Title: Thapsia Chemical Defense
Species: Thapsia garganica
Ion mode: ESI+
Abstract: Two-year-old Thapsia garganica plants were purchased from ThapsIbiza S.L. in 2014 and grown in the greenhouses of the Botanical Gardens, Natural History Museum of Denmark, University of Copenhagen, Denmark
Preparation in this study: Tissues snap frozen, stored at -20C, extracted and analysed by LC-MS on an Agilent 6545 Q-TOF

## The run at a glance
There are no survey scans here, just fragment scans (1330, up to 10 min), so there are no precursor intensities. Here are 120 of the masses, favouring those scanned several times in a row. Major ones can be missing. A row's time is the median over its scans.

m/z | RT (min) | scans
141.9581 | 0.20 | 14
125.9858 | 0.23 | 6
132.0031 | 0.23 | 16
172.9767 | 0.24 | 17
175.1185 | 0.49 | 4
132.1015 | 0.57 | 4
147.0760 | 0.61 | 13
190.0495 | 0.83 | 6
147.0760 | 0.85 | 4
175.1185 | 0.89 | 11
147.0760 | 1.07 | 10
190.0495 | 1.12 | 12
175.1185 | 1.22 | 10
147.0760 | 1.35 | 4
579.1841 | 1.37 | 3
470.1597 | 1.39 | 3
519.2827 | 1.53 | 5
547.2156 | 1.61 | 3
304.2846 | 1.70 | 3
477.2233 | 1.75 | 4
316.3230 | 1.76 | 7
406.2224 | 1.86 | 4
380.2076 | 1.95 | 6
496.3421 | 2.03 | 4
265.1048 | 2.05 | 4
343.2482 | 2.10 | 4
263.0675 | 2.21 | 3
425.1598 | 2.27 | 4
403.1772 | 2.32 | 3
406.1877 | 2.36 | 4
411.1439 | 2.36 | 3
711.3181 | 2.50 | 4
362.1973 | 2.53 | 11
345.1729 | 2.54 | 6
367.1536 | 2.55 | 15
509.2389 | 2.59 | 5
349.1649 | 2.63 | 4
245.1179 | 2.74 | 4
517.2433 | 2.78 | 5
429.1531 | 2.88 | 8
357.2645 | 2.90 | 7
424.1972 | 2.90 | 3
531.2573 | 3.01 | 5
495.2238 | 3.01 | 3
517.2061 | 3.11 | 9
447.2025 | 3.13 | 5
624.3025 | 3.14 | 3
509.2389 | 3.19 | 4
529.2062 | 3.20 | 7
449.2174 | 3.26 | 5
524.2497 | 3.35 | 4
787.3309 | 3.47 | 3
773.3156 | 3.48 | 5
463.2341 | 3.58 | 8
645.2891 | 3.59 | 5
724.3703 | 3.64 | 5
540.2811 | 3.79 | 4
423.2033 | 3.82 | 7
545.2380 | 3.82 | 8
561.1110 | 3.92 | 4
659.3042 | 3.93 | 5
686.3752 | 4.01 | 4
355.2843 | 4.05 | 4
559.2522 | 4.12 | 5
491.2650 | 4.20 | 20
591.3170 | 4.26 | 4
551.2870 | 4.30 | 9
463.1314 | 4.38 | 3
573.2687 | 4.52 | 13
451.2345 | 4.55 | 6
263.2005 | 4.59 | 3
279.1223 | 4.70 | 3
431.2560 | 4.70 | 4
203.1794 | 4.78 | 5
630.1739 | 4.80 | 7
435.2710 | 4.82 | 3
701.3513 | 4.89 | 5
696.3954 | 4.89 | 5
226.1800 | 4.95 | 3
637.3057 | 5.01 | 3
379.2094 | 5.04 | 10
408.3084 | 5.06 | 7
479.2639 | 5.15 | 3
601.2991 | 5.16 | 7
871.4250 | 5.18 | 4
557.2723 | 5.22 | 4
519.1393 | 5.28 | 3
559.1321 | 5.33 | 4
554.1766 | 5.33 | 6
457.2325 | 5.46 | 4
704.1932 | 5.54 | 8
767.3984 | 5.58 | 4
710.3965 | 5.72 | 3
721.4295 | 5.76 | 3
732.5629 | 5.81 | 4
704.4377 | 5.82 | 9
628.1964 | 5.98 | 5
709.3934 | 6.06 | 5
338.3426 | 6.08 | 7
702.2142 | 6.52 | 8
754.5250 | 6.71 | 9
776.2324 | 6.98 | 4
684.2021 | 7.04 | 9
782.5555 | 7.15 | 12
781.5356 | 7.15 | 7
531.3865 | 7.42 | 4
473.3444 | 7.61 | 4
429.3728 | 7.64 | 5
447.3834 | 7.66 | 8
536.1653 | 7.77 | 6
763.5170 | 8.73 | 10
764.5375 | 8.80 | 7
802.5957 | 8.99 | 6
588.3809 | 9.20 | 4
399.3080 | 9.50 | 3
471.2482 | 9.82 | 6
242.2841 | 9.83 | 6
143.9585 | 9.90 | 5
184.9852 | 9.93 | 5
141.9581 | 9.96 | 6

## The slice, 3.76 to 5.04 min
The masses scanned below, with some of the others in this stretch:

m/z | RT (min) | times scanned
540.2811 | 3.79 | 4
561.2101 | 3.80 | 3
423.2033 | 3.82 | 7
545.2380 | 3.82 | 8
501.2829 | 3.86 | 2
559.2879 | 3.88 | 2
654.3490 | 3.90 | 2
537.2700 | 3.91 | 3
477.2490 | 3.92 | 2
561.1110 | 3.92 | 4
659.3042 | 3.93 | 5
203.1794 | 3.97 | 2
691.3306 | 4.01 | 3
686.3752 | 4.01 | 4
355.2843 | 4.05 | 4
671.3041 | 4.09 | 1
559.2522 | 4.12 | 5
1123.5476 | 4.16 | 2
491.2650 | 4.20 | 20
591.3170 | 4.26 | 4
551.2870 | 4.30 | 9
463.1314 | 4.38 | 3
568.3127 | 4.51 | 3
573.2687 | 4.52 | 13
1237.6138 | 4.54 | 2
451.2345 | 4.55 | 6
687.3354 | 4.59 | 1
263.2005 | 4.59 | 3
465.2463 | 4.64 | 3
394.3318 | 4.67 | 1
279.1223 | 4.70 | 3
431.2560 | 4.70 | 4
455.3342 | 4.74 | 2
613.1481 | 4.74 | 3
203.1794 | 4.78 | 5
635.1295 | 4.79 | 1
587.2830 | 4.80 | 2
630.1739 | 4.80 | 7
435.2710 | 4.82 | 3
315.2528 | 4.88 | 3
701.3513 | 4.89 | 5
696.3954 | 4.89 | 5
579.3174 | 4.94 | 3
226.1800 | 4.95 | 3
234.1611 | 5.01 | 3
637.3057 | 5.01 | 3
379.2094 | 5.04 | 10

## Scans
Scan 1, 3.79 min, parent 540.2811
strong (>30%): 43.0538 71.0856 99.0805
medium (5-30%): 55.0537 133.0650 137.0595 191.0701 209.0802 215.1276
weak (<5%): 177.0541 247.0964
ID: [M+NH4]+ of C27H38O10; a weak lead is Neohelmanthicin C, CC=C(C)C(=O)OC(c1cc(OC)c2c(c1)OCO2)C(C)OC(=O)C(C)(O)C(C)OC(=O)CCCCC or something close to it. Likely class: Benzodioxoles.
Annotated peaks: 247.0964 C14H15O4+ | 215.1276 C11H19O4+ | 209.0802 C11H13O4+ | 191.0701 C11H11O3+ | 177.0541 C10H9O3+ | 137.0595 C8H9O2+ | 133.0650 C9H9O+ | 99.0805 C6H11O+ | 71.0856 C5H11+ | 55.0537 C4H7+ | 43.0538 C3H7+
Structure candidates for C27H38O10 [M+NH4]+, most likely first: Neohelmanthicin C, CC=C(C)C(=O)OC(c1cc(OC)c2c(c1)OCO2)C(C)OC(=O)C(C)(O)C(C)OC(=O)CCCCC (33%) | not listed (67%)

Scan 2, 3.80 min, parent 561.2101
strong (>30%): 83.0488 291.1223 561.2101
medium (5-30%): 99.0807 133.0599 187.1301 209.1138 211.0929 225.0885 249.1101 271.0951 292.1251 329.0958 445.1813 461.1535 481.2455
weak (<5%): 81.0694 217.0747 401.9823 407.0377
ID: Comes out with scan 1, and together they fit one molecule, C27H38O10, as [M+NH4]+ there and [M+K]+ here. That would make the ion C27H38KO10+.
Annotated peaks: 561.2101 C27H38KO10+ precursor | 461.1535 C22H30KO8+ | 445.1813 C19H34KO9+ | 407.0377 C16H16KO10+ | 291.1223 C16H19O5+ | 249.1101 C14H17O4+ | 225.0885 C10H18KO3+ | 99.0807 C6H11O+ | 83.0488 C5H7O+ | 81.0694 C6H9+
Structure candidates for C27H38O10 [M+K]+, most likely first: Neohelmanthicin C, CC=C(C)C(=O)OC(c1cc(OC)c2c(c1)OCO2)C(C)OC(=O)C(C)(O)C(C)OC(=O)CCCCC (50%) | not listed (50%)

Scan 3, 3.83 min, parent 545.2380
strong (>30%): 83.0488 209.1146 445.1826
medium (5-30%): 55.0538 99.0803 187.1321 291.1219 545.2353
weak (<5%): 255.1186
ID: Comes out with scan 1, and the two masses fit one molecule, C27H38O10, as [M+NH4]+ there and [M+Na]+ here. Likely Neohelmanthicin C, CC=C(C)C(=O)OC(c1cc(OC)c2c(c1)OCO2)C(C)OC(=O)C(C)(O)C(C)OC(=O)CCCCC (C27H38O10, [M+Na]+). Likely class: Benzodioxoles.
Annotated peaks: 545.2353 C27H38NaO10+ precursor | 291.1219 C16H19O5+ | 255.1186 C11H20NaO5+ | 209.1146 C10H18NaO3+ | 187.1321 C10H19O3+ | 99.0803 C6H11O+ | 83.0488 C5H7O+ | 55.0538 C4H7+
Structure candidates for C27H38O10 [M+Na]+, most likely first: Neohelmanthicin C, CC=C(C)C(=O)OC(c1cc(OC)c2c(c1)OCO2)C(C)OC(=O)C(C)(O)C(C)OC(=O)CCCCC (73%) | not listed (27%)

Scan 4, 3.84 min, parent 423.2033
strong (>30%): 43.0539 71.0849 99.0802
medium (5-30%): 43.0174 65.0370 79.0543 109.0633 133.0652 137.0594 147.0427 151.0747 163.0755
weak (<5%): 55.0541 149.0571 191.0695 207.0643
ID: Best ion formula, uncertain: C22H31O8+. A better scan would help confirm this.
Annotated peaks: 207.0643 C11H11O4+ | 191.0695 C11H11O3+ | 163.0755 C10H11O2+ | 151.0747 C9H11O2+ | 147.0427 C9H7O2+ | 137.0594 C8H9O2+ | 133.0652 C9H9O+ | 99.0802 C6H11O+ | 79.0543 C6H7+ | 71.0849 C5H11+ | 55.0541 C4H7+ | 43.0539 C3H7+ | 43.0174 C2H3O+

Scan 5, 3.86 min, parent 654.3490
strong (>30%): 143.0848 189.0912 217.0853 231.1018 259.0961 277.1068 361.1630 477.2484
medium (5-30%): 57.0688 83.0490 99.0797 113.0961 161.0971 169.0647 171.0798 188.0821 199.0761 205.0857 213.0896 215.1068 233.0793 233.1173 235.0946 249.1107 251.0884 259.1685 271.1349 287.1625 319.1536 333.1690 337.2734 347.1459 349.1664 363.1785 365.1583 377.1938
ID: C33H52NO12+; most likely C33H48O12 as [M+NH4]+. No structure assigned. Likely class: Carboxylic acids and derivatives.
Annotated peaks: 477.2484 C26H37O8+ | 377.1938 C21H29O6+ | 365.1583 C19H25O7+ | 363.1785 C20H27O6+ | 361.1630 C20H25O6+ | 349.1664 C22H23NO3+• | 347.1459 C19H23O6+ | 337.2734 C21H37O3+ | 333.1690 C19H25O5+ | 319.1536 C18H23O5+ | 287.1625 C18H23O3+ | 277.1068 C15H17O5+ | 259.1685 C17H23O2+ | 259.0961 C15H15O4+ | 249.1107 C14H17O4+ | 235.0946 C13H15O4+ | 233.1173 C14H17O3+ | 233.0793 C13H13O4+ | 231.1018 C14H15O3+ | 217.0853 C13H13O3+ | 215.1068 C14H15O2+ | 213.0896 C14H13O2+ | 205.0857 C12H13O3+ | 199.0761 C13H11O2+ | 189.0912 C12H13O2+ | 171.0798 C12H11O+ | 169.0647 C12H9O+ | 143.0848 C11H11+ | 113.0961 C7H13O+ | 99.0797 C6H11O+ | 83.0490 C5H7O+ | 57.0688 C4H9+
Structure candidates for C33H48O12 [M+NH4]+, most likely first: CC=C(C)C(=O)OC1C(C)=C2C(C1OC(=O)CCCCC)C(C)(OC(C)=O)CC(OC(=O)C(C)CC)C1(O)C2OC(=O)C1(C)O (in silico) (7%) | CC=C(C)C(=O)OC1C(C)=C2C(C1OC(=O)CCCCCCC)C(C)(OC(C)=O)CC(OC(=O)CC)C1(O)C2OC(=O)C1(C)O (6%) | not listed (87%)

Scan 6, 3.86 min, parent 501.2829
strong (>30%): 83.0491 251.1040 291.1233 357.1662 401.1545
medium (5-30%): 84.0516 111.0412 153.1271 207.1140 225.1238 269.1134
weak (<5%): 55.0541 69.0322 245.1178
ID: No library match. Candidate ion formulas, none certain: C27H42NaO7+ 0.13.

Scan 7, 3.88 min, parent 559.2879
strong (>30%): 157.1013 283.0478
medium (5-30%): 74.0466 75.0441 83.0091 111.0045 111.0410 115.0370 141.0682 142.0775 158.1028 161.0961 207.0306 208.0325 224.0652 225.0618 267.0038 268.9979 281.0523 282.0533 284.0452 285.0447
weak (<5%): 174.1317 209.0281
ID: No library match. Formula: undetermined. Small ions: 157.1013 C12H13+, 75.0441 C3H7O2+.

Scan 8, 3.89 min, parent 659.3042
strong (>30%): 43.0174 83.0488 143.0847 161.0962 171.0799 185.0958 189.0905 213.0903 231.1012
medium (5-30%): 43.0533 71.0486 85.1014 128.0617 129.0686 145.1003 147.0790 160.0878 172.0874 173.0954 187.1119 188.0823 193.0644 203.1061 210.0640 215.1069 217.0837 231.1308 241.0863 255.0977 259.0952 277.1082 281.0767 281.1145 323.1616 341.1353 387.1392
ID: Comes out with scan 5, and the two masses fit one molecule, C33H48O12, as [M+NH4]+ there and [M+Na]+ here. So this ion is probably C33H48NaO12+.
Annotated peaks: 387.1392 C19H24NaO7+ | 341.1353 C18H22NaO5+ | 281.1145 C16H18NaO3+ | 281.0767 C15H14NaO4+ | 277.1082 C15H17O5+ | 259.0952 C15H15O4+ | 255.0977 C14H16NaO3+ | 241.0863 C15H13O3+ | 231.1012 C14H15O3+ | 217.0837 C11H14NaO3+ | 215.1069 C14H15O2+ | 213.0903 C14H13O2+ | 210.0640 C12H11NaO2+• | 203.1061 C13H15O2+ | 193.0644 C14H9O+ | 189.0905 C12H13O2+ | 188.0823 C12H12O2+• | 187.1119 C13H15O+ | 185.0958 C13H13O+ | 173.0954 C12H13O+ | 172.0874 C12H12O+• | 171.0799 C12H11O+ | 161.0962 C11H13O+ | 160.0878 C11H12O+• | 145.1003 C11H13+ | 143.0847 C11H11+ | 129.0686 C10H9+ | 128.0617 C10H8+• | 85.1014 C6H13+ | 83.0488 C5H7O+ | 71.0486 C4H7O+ | 43.0533 C3H7+ | 43.0174 C2H3O+
Structure candidates for C33H48O12 [M+Na]+, most likely first: CC=C(C)C(=O)OC1C(C)=C2C(C1OC(=O)CCCCCC)C(C)(OC(C)=O)CC(OC(=O)CCC)C1(O)C2OC(=O)C1(C)O (in silico) (8%) | CC=C(C)C(=O)OC1C(C)=C2C(C1OC(=O)CCCCCCC)C(C)(OC(C)=O)CC(OC(=O)CC)C1(O)C2OC(=O)C1(C)O (6%) | CC=C(C)C(=O)OC1C(C)=C2C(C1OC(=O)CCCCC)C(C)(OC(C)=O)CC(OC(=O)CCC)C1(O)C2OC2OCOC21C (4%) | not listed (82%)

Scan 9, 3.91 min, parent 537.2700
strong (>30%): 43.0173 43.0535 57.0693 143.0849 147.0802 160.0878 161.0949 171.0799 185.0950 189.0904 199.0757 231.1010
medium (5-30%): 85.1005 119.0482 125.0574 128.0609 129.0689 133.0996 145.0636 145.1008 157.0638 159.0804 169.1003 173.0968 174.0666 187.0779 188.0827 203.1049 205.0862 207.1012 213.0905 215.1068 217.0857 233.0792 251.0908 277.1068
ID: C28H41O10+; most likely C28H40O10 as [M+H]+. No structure assigned.
Annotated peaks: 277.1068 C15H17O5+ | 251.0908 C13H15O5+ | 233.0792 C13H13O4+ | 231.1010 C14H15O3+ | 217.0857 C13H13O3+ | 215.1068 C14H15O2+ | 213.0905 C14H13O2+ | 207.1012 C12H15O3+ | 205.0862 C12H13O3+ | 203.1049 C13H15O2+ | 199.0757 C13H11O2+ | 189.0904 C12H13O2+ | 188.0827 C12H12O2+• | 185.0950 C13H13O+ | 173.0968 C12H13O+ | 171.0799 C12H11O+ | 169.1003 C13H13+ | 161.0949 C11H13O+ | 160.0878 C11H12O+• | 159.0804 C11H11O+ | 157.0638 C11H9O+ | 147.0802 C10H11O+ | 145.1008 C11H13+ | 145.0636 C10H9O+ | 143.0849 C11H11+ | 129.0689 C10H9+ | 128.0609 C10H8+• | 119.0482 C8H7O+ | 85.1005 C6H13+ | 57.0693 C4H9+ | 43.0535 C3H7+ | 43.0173 C2H3O+

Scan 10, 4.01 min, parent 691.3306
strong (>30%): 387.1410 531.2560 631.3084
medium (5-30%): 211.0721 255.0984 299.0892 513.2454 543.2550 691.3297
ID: [M+Na]+ of C34H52O13; best candidate, uncertain: CC=C(C)C(=O)OC1C(C)=C2C(C1OC(=O)CCCCCCC)C(C)(OC(C)=O)CC(OC(=O)CCC)C(O)(C(C)(O)C(=O)O)C2O.
Annotated peaks: 691.3297 C34H52NaO13+ precursor | 631.3084 C32H48NaO11+ | 543.2550 C28H40NaO9+ | 513.2454 C27H38NaO8+ | 255.0984 C14H16NaO3+ | 211.0721 C12H12NaO2+
Structure candidates for C34H52O13 [M+Na]+, most likely first: CC=C(C)C(=O)OC1C(C)=C2C(C1OC(=O)CCCCCCC)C(C)(OC(C)=O)CC(OC(=O)CCC)C(O)(C(C)(O)C(=O)O)C2O (66%) | not listed (34%)

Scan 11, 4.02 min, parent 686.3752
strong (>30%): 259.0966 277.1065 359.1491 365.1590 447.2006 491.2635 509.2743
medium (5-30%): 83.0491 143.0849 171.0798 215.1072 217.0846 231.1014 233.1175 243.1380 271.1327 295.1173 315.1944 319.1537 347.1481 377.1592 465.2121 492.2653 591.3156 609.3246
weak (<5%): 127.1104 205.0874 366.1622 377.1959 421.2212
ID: Elutes with scan 10, and together they fit one molecule, C34H52O13, as [M+Na]+ there and [M+NH4]+ here. So this ion is probably C34H56NO13+.
Annotated peaks: 609.3246 C32H49O11+ | 591.3156 C32H47O10+ | 509.2743 C27H41O9+ | 491.2635 C27H39O8+ | 465.2121 C24H33O9+ | 421.2212 C23H33O7+ | 377.1959 C21H29O6+ | 377.1592 C20H25O7+ | 365.1590 C19H25O7+ | 359.1491 C20H23O6+ | 347.1481 C19H23O6+ | 319.1537 C18H23O5+ | 315.1944 C20H27O3+ | 295.1173 C15H19O6+ | 277.1065 C15H17O5+ | 271.1327 C17H19O3+ | 259.0966 C15H15O4+ | 243.1380 C16H19O2+ | 233.1175 C14H17O3+ | 231.1014 C14H15O3+ | 217.0846 C13H13O3+ | 215.1072 C14H15O2+ | 171.0798 C12H11O+ | 143.0849 C11H11+ | 127.1104 C8H15O+ | 83.0491 C5H7O+
Structure candidates for C34H52O13 [M+NH4]+, most likely first: CC=C(C)C(=O)OC1C(C)=C2C(C1OC(=O)CCCCCCC)C(C)(OC(C)=O)CC(OC(=O)CCC)C(O)(C(C)(O)C(=O)O)C2O (29%) | not listed (71%)

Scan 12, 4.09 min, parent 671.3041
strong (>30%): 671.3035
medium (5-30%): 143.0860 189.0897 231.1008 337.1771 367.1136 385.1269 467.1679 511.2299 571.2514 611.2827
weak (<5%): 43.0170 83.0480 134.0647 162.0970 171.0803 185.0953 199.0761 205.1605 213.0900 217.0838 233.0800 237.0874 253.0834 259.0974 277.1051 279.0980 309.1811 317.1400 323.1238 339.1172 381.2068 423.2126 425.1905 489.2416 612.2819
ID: C34H48NaO12+; most likely C34H48O12 as [M+Na]+. No structure assigned.
Annotated peaks: 671.3035 C34H48NaO12+ precursor | 467.1679 C24H28NaO8+ | 425.1905 C23H30NaO6+ | 423.2126 C24H32NaO5+ | 381.2068 C24H29O4+ | 367.1136 C19H20NaO6+ | 339.1172 C27H15+ | 323.1238 C18H20NaO4+ | 309.1811 C19H26NaO2+ | 279.0980 C16H16NaO3+ | 259.0974 C15H15O4+ | 253.0834 C14H14NaO3+ | 237.0874 C14H14NaO2+ | 233.0800 C13H13O4+ | 231.1008 C14H15O3+ | 217.0838 C11H14NaO3+ | 213.0900 C14H13O2+ | 199.0761 C13H11O2+ | 189.0897 C12H13O2+ | 185.0953 C13H13O+ | 171.0803 C12H11O+ | 143.0860 C11H11+ | 83.0480 C5H7O+ | 43.0170 C2H3O+

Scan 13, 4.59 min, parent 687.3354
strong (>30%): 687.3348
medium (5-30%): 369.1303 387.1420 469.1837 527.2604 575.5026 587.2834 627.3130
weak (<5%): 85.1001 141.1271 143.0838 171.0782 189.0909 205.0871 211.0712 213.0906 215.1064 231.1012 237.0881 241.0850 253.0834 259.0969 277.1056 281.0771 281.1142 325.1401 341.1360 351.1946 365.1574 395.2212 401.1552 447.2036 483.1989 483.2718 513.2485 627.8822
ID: C35H52NaO12+; most likely C35H52O12 as [M+Na]+. No structure assigned. Likely class: Carboxylic acids and derivatives.
Annotated peaks: 687.3348 C35H52NaO12+ precursor | 627.3130 C33H48NaO10+ | 513.2485 C29H37O8+ | 483.1989 C25H32NaO8+ | 469.1837 C24H30NaO8+ | 401.1552 C20H26NaO7+ | 395.2212 C25H31O4+ | 351.1946 C23H27O3+ | 325.1401 C18H22NaO4+ | 281.1142 C16H18NaO3+ | 281.0771 C15H14NaO4+ | 259.0969 C15H15O4+ | 253.0834 C14H14NaO3+ | 241.0850 C15H13O3+ | 237.0881 C14H14NaO2+ | 231.1012 C14H15O3+ | 215.1064 C14H15O2+ | 213.0906 C14H13O2+ | 211.0712 C12H12NaO2+ | 189.0909 C12H13O2+ | 171.0782 C10H12NaO+ | 141.1271 C9H17O+ | 85.1001 C6H13+
Structure candidates for C35H52O12 [M+Na]+, most likely first: CC=C(C)C(=O)OC1C(C)=C2C(C1OC(=O)CCCCCCC)C(C)(OC(C)=O)CC(OC(=O)C(C)CC)C1(O)C2OC(=O)C1(C)O (9%) | CC=C(C)C(=O)OC1C(C)=C2C(C1OC(=O)CCCCC(C)CC)C(C)(OC(C)=O)CC(OC(=O)CCC)C1(O)C2OC(=O)C1(C)O (in silico) (8%) | CC=C(C)C(=O)OC1C(C)=C2C(C1OC(=O)CCCC(C)CC)C(C)(OC(C)=O)CC(OC(=O)C(C)CC)C1(O)C2OC(=O)C1(C)O (5%) | not listed (78%)

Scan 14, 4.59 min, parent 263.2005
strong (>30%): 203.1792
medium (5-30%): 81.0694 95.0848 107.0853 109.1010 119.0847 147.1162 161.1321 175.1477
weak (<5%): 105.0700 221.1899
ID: The ion is C17H27O2+. Likely class: Prenol lipids.
Annotated peaks: 221.1899 C15H25O+ | 203.1792 C15H23+ | 175.1477 C13H19+ | 161.1321 C12H17+ | 147.1162 C11H15+ | 119.0847 C9H11+ | 109.1010 C8H13+ | 107.0853 C8H11+ | 105.0700 C8H9+ | 95.0848 C7H11+ | 81.0694 C6H9+

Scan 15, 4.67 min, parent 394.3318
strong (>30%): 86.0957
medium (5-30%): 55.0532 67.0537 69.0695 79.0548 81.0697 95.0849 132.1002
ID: Level 3: C24H43NO3 | [M+H]+ | FA 18:2 amide of leucine or isomer.
Annotated peaks: 95.0849 C7H11+ | 86.0957 C5H12N+ | 81.0697 C6H9+ | 79.0548 C6H7+ | 69.0695 C5H9+ | 67.0537 C5H7+ | 55.0532 C4H7+

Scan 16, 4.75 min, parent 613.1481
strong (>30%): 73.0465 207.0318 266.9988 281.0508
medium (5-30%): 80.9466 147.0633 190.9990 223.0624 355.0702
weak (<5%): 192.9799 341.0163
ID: Reads as siloxane background ion.

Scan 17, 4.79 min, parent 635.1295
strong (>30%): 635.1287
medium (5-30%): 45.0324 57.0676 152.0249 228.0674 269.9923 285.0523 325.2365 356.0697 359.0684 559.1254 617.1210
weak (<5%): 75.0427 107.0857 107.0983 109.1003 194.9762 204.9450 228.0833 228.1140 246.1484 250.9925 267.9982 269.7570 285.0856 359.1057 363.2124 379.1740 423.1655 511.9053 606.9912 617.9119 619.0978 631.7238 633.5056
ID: Ion C25H31BrF3N4O7+; neutral C25H30BrF3N4O7, RDBE 11; structure open.
Annotated peaks: 635.1287 C25H31BrF3N4O7+ precursor | 619.0978 C24H27BrF3N4O7+ | 617.1210 C25H29BrF3N4O6+ | 325.2365 C20H29N4+ | 194.9762 C4H8BrN2O2+ | 109.1003 C8H13+ | 107.0983 C4H12FN2+

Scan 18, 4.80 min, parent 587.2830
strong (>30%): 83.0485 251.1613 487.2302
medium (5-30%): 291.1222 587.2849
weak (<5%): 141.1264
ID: C30H44NaO10+; most likely C30H44O10 as [M+Na]+. No structure assigned.
Annotated peaks: 587.2849 C30H44NaO10+ precursor | 291.1222 C16H19O5+ | 251.1613 C13H24NaO3+ | 141.1264 C9H17O+ | 83.0485 C5H7O+

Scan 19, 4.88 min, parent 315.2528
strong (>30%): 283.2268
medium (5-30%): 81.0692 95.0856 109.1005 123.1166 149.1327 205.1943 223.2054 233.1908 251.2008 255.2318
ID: C18H35O4+; most likely C18H34O4 as [M+H]+. No structure assigned.
Annotated peaks: 283.2268 C17H31O3+ | 255.2318 C16H31O2+ | 251.2008 C16H27O2+ | 233.1908 C16H25O+ | 223.2054 C15H27O+ | 205.1943 C15H25+ | 149.1327 C11H17+ | 123.1166 C9H15+ | 109.1005 C8H13+ | 95.0856 C7H11+ | 81.0692 C6H9+
Structure candidates for C18H34O4 [M+H]+, most likely first: Dimethyl hexadecanedioate, COC(=O)CCCCCCCCCCCCCCC(=O)OC (48%) | not listed (52%)

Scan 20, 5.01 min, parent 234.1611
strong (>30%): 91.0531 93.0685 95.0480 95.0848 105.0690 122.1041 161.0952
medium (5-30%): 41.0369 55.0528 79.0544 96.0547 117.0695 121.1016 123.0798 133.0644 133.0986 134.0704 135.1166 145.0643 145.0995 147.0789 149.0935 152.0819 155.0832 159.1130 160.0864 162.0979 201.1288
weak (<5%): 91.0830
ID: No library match. Formula: undetermined. Small ions: 135.1166 C10H15+, 134.0704 C7H8N3+, 121.1016 C9H13+, 117.0695 C9H9+, 105.0690 C8H9+, 96.0547 C4H6N3+, 95.0848 C7H11+, 79.0544 C6H7+.

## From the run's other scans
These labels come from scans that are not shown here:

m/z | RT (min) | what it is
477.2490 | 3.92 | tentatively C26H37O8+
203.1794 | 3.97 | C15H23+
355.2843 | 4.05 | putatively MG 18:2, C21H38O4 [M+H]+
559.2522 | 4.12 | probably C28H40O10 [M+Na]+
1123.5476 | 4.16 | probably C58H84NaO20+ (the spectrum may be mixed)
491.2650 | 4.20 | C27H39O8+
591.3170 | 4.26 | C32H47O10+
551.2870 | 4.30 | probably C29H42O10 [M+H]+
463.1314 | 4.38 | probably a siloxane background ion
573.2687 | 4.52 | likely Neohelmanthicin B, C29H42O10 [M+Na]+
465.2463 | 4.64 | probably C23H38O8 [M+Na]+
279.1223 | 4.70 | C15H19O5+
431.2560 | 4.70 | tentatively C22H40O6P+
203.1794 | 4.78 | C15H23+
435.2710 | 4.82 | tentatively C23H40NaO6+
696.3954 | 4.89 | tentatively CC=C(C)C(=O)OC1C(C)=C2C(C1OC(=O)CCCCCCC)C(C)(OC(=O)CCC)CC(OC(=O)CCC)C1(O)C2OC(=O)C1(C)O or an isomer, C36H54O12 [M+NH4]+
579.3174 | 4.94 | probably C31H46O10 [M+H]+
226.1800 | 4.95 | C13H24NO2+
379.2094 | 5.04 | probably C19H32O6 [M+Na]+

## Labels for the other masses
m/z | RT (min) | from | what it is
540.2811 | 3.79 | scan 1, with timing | probably [M+NH4]+ of the molecule that gives 545.2380 (likely Neohelmanthicin C)
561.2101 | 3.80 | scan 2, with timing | probably [M+K]+ of the molecule that gives 545.2380 (likely Neohelmanthicin C)
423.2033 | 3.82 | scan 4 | tentatively C22H31O8+
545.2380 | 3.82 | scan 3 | likely Neohelmanthicin C, C27H38O10 [M+Na]+
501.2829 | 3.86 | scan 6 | not assigned
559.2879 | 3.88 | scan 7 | not assigned
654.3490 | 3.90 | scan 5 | probably C33H48O12 [M+NH4]+
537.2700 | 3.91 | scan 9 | probably C28H40O10 [M+H]+
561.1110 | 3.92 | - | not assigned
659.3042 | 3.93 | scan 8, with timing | probably [M+Na]+ of the molecule that gives 654.3490 (C33H48O12)
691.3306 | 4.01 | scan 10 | tentatively CC=C(C)C(=O)OC1C(C)=C2C(C1OC(=O)CCCCCCC)C(C)(OC(C)=O)CC(OC(=O)CCC)C(O)(C(C)(O)C(=O)O)C2O, C34H52O13 [M+Na]+
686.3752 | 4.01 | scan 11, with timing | probably [M+NH4]+ of the molecule that gives 691.3306 (C34H52O13)
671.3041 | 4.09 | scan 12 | probably C34H48O12 [M+Na]+
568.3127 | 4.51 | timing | probably [M+NH4]+ of the molecule that gives 573.2687 (likely Neohelmanthicin B)
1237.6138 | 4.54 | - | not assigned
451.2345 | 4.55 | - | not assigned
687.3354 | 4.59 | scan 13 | probably C35H52O12 [M+Na]+
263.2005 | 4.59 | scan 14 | C17H27O2+
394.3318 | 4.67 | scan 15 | tentatively FA 18:2 amide of leucine or an isomer, C24H43NO3 [M+H]+
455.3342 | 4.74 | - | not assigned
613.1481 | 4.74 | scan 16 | probably a siloxane background ion
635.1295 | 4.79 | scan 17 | C25H31BrF3N4O7+
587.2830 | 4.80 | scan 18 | probably C30H44O10 [M+Na]+
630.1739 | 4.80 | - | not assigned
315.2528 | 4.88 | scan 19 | probably C18H34O4 [M+H]+
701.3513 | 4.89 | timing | probably [M+Na]+ of the molecule that gives 696.3954 (C36H54O12)
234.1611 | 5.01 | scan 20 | not assigned
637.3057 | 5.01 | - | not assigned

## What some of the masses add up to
- At 3.82 min, 3 masses probably come from one molecule, likely Neohelmanthicin C (C27H38O10): 545.2380 [M+Na]+, 540.2811 [M+NH4]+ and 561.2101 [M+K]+.
- At 3.90 min, 2 masses probably come from one molecule, C33H48O12: 654.3490 [M+NH4]+ and 659.3042 [M+Na]+.
- At 4.01 min, 2 masses probably come from one molecule, tentatively CC=C(C)C(=O)OC1C(C)=C2C(C1OC(=O)CCCCCCC)C(C)(OC(C)=O)CC(OC(=O)CCC)C(O)(C(C)(O)C(=O)O)C2O (C34H52O13): 691.3306 [M+Na]+ and 686.3752 [M+NH4]+.
- At 4.52 min, 2 masses probably come from one molecule, likely Neohelmanthicin B (C29H42O10): 573.2687 [M+Na]+ and 568.3127 [M+NH4]+.
- At 4.89 min, 2 masses probably come from one molecule, tentatively CC=C(C)C(=O)OC1C(C)=C2C(C1OC(=O)CCCCCCC)C(C)(OC(=O)CCC)CC(OC(=O)CCC)C1(O)C2OC(=O)C1(C)O or an isomer (C36H54O12): 696.3954 [M+NH4]+ and 701.3513 [M+Na]+.